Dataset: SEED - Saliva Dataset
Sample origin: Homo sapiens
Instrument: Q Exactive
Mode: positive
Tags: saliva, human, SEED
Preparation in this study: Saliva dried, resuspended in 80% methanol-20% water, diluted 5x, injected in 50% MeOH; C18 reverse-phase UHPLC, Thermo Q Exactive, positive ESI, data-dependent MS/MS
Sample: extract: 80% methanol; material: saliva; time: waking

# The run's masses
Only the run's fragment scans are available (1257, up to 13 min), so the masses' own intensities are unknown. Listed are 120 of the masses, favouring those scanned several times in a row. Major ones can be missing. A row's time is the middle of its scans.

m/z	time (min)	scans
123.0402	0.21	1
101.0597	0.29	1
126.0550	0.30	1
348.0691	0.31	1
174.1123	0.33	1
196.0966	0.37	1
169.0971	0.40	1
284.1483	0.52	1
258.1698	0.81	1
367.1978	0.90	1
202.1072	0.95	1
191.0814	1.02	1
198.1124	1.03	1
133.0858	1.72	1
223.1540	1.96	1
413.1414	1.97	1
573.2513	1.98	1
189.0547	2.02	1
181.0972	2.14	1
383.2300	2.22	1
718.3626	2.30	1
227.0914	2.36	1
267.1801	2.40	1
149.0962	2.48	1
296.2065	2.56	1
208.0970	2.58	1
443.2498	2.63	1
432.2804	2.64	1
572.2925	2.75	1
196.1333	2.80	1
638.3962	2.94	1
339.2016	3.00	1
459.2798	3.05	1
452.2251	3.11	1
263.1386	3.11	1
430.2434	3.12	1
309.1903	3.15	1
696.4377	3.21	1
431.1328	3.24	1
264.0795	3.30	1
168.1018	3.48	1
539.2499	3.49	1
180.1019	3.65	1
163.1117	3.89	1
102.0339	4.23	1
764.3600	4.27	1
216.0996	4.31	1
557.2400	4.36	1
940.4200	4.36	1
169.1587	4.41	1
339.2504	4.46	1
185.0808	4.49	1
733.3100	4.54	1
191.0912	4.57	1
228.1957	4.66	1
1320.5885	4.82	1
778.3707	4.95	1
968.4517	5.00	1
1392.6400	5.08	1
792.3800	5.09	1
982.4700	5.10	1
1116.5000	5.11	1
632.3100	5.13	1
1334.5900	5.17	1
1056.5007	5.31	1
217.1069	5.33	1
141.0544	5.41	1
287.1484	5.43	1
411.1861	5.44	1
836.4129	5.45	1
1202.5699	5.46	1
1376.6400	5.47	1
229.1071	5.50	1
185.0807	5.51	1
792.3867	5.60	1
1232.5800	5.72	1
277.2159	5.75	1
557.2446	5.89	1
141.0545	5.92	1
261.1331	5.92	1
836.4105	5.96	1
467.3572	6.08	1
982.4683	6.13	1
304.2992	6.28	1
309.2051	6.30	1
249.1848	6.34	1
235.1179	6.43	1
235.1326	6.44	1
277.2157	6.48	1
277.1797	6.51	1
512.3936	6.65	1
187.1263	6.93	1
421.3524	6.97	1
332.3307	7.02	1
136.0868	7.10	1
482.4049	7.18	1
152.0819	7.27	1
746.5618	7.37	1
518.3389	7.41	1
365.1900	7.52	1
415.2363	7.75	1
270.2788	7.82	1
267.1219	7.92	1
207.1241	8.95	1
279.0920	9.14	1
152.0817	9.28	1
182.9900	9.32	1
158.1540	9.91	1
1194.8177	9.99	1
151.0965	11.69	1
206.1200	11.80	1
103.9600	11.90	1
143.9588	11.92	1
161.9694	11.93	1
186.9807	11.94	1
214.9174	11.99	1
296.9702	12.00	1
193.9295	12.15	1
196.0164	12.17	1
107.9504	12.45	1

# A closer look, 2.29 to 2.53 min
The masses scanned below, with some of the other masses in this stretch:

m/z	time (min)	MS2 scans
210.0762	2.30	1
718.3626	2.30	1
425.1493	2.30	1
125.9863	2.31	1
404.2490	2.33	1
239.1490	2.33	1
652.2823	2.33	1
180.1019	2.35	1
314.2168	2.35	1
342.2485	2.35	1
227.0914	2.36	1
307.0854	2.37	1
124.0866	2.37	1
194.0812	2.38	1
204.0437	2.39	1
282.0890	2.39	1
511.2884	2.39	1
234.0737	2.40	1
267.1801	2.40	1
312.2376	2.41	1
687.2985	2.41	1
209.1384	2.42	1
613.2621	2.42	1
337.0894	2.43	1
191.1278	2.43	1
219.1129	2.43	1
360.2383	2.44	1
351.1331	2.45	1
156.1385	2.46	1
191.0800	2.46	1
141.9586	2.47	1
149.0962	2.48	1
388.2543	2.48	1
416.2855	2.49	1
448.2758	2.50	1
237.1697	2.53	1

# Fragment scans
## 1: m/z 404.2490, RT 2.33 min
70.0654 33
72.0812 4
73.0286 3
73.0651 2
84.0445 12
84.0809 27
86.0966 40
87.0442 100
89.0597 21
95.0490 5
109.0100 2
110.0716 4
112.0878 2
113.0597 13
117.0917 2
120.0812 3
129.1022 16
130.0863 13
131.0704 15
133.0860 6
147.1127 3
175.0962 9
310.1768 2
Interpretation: Best ion formula, uncertain: C16H38NO10+. Another ion of the same compound would help confirm this. (p = 0.57)

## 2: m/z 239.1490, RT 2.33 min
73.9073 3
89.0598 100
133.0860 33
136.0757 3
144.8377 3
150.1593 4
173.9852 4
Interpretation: Fragments: 133.0860 C6H13O3+, 89.0598 C4H9O2+. [M+H]+ of C10H22O6; best candidate, uncertain: pentaethylene glycol, OCCOCCOCCOCCOCCO. (p = 0.69).
Ranked candidates for C10H22O6 [M+H]+:
pentaethylene glycol, OCCOCCOCCOCCOCCO 0.69
other 0.31

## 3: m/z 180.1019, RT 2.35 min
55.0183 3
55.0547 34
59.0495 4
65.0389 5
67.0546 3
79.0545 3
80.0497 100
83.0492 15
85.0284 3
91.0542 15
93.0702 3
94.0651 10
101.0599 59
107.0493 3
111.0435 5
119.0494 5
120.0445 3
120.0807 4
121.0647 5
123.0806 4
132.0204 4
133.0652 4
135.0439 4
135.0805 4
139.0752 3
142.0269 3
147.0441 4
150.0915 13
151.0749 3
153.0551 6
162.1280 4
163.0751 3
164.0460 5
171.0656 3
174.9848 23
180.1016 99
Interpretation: Neutral losses: CH2O to 150.0915. Assigned ions: 101.0599 C5H9O2+, 83.0492 C5H7O+, 80.0497 C5H6N+, 55.0547 C4H7+. [M]+ of C10H14NO2; best candidate, uncertain: carboxybutylpyridinium, O=C(O)CCCC[n+]1ccccc1. (p = 0.67).
Ranked candidates for C10H14NO2 [M]+:
carboxybutylpyridinium, O=C(O)CCCC[n+]1ccccc1 0.67
other 0.33

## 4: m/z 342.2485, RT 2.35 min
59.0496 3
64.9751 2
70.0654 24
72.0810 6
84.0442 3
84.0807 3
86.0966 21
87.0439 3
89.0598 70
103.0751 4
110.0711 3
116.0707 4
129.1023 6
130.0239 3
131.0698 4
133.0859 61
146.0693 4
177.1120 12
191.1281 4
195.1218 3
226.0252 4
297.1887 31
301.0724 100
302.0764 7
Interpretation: Best ion formula, uncertain: C15H36NO7+. This scan alone may not settle the call. (p = 0.77)

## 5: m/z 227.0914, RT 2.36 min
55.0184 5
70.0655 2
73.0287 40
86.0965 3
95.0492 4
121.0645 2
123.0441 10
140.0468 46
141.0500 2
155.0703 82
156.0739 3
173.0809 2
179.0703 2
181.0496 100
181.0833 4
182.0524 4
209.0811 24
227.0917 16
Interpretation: Neutral losses: H2O to 209.0811, C2H6O to 181.0496. [M+H]+ of C11H14O5, probably COc1cc(C(=O)CCO)cc(OC)c1O. (p = 0.73). Class: Organooxygen compounds.
Ranked candidates for C11H14O5 [M+H]+:
COc1cc(C(=O)CCO)cc(OC)c1O 0.73
other 0.27

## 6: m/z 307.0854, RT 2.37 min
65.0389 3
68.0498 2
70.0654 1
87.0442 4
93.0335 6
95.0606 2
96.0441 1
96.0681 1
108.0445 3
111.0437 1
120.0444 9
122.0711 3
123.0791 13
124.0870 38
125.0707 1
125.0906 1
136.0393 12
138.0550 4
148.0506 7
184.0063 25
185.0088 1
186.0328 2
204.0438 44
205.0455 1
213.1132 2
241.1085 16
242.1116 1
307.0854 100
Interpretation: Fragment formulas: 204.0438 C6H10N3O3S+, 184.0063 C7H6NO3S+, 124.0870 C6H10N3+. [M+H]+ of C13H14N4O3S, probably Cc1cc(C)nc(NS(=O)(=O)c2ccc(NC=O)cc2)n1. (p = 0.73). Class: Benzene and substituted derivatives.
Ranked candidates for C13H14N4O3S [M+H]+:
Cc1cc(C)nc(NS(=O)(=O)c2ccc(NC=O)cc2)n1 0.73
other 0.27

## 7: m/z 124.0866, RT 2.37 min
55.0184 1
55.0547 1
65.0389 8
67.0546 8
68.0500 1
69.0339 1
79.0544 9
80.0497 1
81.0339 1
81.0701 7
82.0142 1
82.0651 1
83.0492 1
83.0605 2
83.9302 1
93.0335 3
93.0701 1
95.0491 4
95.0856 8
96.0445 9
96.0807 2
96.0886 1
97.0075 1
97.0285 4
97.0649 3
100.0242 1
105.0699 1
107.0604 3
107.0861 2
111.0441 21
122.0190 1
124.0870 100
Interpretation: Neutral losses: NH3 to 107.0604. Best ion formula, uncertain: C6H10N3+.

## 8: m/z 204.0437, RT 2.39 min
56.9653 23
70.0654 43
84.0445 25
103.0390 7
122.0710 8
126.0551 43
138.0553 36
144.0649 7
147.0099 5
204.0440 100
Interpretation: Best ion formula, uncertain: C14H6NO+. May be an in-source fragment.

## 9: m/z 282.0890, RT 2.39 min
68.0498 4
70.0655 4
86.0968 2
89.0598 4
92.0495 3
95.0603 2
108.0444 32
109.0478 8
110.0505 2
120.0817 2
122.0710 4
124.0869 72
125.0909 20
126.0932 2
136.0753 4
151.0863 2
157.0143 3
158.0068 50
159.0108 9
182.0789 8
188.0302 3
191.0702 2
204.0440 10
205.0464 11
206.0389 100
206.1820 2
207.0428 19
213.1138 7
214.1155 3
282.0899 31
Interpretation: Small ions: 124.0869 C6H10N3+, 108.0444 C6H6NO+. No formula scored well. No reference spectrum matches.

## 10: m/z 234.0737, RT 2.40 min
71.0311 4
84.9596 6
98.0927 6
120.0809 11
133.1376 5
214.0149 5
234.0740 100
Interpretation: Composition C10H13NNaO4+; not identified further. Another ion of the same compound would help confirm this.

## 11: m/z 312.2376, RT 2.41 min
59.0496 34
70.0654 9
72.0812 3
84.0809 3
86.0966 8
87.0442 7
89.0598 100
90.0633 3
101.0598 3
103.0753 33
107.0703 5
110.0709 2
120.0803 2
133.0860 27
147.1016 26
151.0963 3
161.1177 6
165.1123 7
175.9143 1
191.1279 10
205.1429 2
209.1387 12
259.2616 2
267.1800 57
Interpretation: Neutral losses: C2H7N to 267.1800. Likely formula C14H30O6 ([M+NH4]+, ion C14H34NO6+). This scan alone may not settle the call. (p = 0.77)

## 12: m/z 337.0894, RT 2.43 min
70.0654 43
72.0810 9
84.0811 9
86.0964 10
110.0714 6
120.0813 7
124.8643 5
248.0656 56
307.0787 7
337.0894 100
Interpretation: Neutral losses: CH2O to 307.0787. Small ions: 120.0813 C8H10N+, 86.0964 C5H12N+, 84.0811 C5H10N+, 72.0810 C4H10N+, 70.0654 C4H8N+. No formula scored well. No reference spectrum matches.

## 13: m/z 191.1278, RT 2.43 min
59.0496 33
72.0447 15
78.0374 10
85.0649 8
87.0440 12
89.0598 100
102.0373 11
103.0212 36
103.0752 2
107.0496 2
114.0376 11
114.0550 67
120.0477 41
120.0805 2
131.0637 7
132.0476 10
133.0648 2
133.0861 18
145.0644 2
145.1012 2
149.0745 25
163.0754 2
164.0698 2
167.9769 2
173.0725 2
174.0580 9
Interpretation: Assigned product ions: 133.0861 C6H13O3+, 89.0598 C4H9O2+, 87.0440 C4H7O2+, 85.0649 C5H9O+, 59.0496 C3H7O+. Likely formula C9H18O4 ([M+H]+, ion C9H19O4+). Much of the strong signal is not assigned to this ion.

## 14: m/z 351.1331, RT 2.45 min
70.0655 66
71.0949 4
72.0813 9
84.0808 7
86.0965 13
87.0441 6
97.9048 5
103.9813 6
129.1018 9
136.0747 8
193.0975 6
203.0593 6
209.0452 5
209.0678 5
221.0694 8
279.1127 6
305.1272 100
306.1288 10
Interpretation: Neutral losses: CH2O2 to 305.1272. Best ion formula, uncertain: C20H19N2O4+. Another ion of the same compound would help confirm this.

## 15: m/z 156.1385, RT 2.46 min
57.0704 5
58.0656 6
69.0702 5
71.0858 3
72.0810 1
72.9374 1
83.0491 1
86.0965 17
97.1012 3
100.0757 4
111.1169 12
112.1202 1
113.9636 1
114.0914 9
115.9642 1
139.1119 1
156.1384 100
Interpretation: Neutral losses: C3H6 to 114.0914, CH3NO to 111.1169, C4H8 to 100.0757. Assigned ions: 114.0914 C6H12NO+, 111.1169 C8H15+, 86.0965 C5H12N+. Probably FA 9:1 amide, C9H17NO, as [M+H]+. (p = 0.78)

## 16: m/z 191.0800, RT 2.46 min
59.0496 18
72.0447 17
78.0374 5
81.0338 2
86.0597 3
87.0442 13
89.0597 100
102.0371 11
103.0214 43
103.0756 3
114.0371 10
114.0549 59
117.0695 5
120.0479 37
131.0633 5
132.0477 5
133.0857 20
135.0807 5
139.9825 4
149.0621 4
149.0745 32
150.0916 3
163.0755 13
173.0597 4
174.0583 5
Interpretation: Small ions: 133.0857 C6H13O3+, 114.0549 C5H8NO2+, 89.0597 C4H9O2+, 72.0447 C3H6NO+, 59.0496 C3H7O+. No formula scored well. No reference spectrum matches.

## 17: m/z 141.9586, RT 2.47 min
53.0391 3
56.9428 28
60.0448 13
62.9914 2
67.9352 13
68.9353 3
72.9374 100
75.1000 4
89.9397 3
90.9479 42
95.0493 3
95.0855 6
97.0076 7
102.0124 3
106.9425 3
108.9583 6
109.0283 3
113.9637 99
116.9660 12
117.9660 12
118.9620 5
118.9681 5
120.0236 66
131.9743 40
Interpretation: Reads as inorganic or metal-containing ion. (p = 0.80)

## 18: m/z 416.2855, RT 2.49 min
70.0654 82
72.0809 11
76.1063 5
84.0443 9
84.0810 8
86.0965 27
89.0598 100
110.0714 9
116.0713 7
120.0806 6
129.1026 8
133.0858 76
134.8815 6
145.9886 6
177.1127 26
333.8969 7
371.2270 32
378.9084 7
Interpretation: Neutral losses: C2H7N to 371.2270. Best ion formula, uncertain: C18H42NO9+. (p = 0.82) Class: Organooxygen compounds. This scan alone may not settle the call.

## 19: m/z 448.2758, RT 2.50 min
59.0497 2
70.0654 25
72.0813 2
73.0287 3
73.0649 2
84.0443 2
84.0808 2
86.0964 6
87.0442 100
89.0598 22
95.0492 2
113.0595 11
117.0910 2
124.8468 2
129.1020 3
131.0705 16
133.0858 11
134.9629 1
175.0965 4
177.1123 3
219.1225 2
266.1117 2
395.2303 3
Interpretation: Best ion formula, uncertain: C18H42NO11+. (p = 0.66)

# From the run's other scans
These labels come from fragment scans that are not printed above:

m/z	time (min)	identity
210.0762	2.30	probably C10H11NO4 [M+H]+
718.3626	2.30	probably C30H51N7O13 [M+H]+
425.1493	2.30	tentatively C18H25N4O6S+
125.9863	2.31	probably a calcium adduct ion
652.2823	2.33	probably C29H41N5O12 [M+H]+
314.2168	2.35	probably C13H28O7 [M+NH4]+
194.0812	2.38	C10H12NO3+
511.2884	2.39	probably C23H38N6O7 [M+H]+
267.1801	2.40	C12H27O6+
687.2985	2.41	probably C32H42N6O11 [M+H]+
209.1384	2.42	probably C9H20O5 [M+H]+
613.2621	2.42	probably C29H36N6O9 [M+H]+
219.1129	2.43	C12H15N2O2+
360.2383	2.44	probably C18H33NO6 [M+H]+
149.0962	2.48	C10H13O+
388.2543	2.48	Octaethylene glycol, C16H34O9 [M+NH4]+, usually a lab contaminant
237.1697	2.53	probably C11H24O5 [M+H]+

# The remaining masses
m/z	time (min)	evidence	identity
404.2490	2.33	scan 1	tentatively C16H38NO10+
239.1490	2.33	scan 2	tentatively pentaethylene glycol, C10H22O6 [M+H]+, usually a lab contaminant
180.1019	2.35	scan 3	tentatively carboxybutylpyridinium, C10H14NO2 [M]+
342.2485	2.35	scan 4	tentatively C15H36NO7+
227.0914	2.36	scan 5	likely COc1cc(C(=O)CCO)cc(OC)c1O, C11H14O5 [M+H]+
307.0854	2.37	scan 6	likely Cc1cc(C)nc(NS(=O)(=O)c2ccc(NC=O)cc2)n1, C13H14N4O3S [M+H]+
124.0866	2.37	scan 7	tentatively C6H10N3+
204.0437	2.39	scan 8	tentatively C14H6NO+
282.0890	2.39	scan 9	unknown
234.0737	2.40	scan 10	probably C10H13NNaO4+
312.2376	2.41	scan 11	probably C14H30O6 [M+NH4]+
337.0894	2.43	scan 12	unknown
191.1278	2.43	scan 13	probably C9H18O4 [M+H]+ (the spectrum may be mixed)
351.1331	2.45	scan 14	tentatively C20H19N2O4+
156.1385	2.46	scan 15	likely FA 9:1 amide, C9H17NO [M+H]+
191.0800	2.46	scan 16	unknown
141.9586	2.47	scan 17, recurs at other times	probably an inorganic or metal-containing ion (perhaps background, or a peak's tail)
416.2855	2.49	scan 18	tentatively C18H42NO9+
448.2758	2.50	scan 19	tentatively C18H42NO11+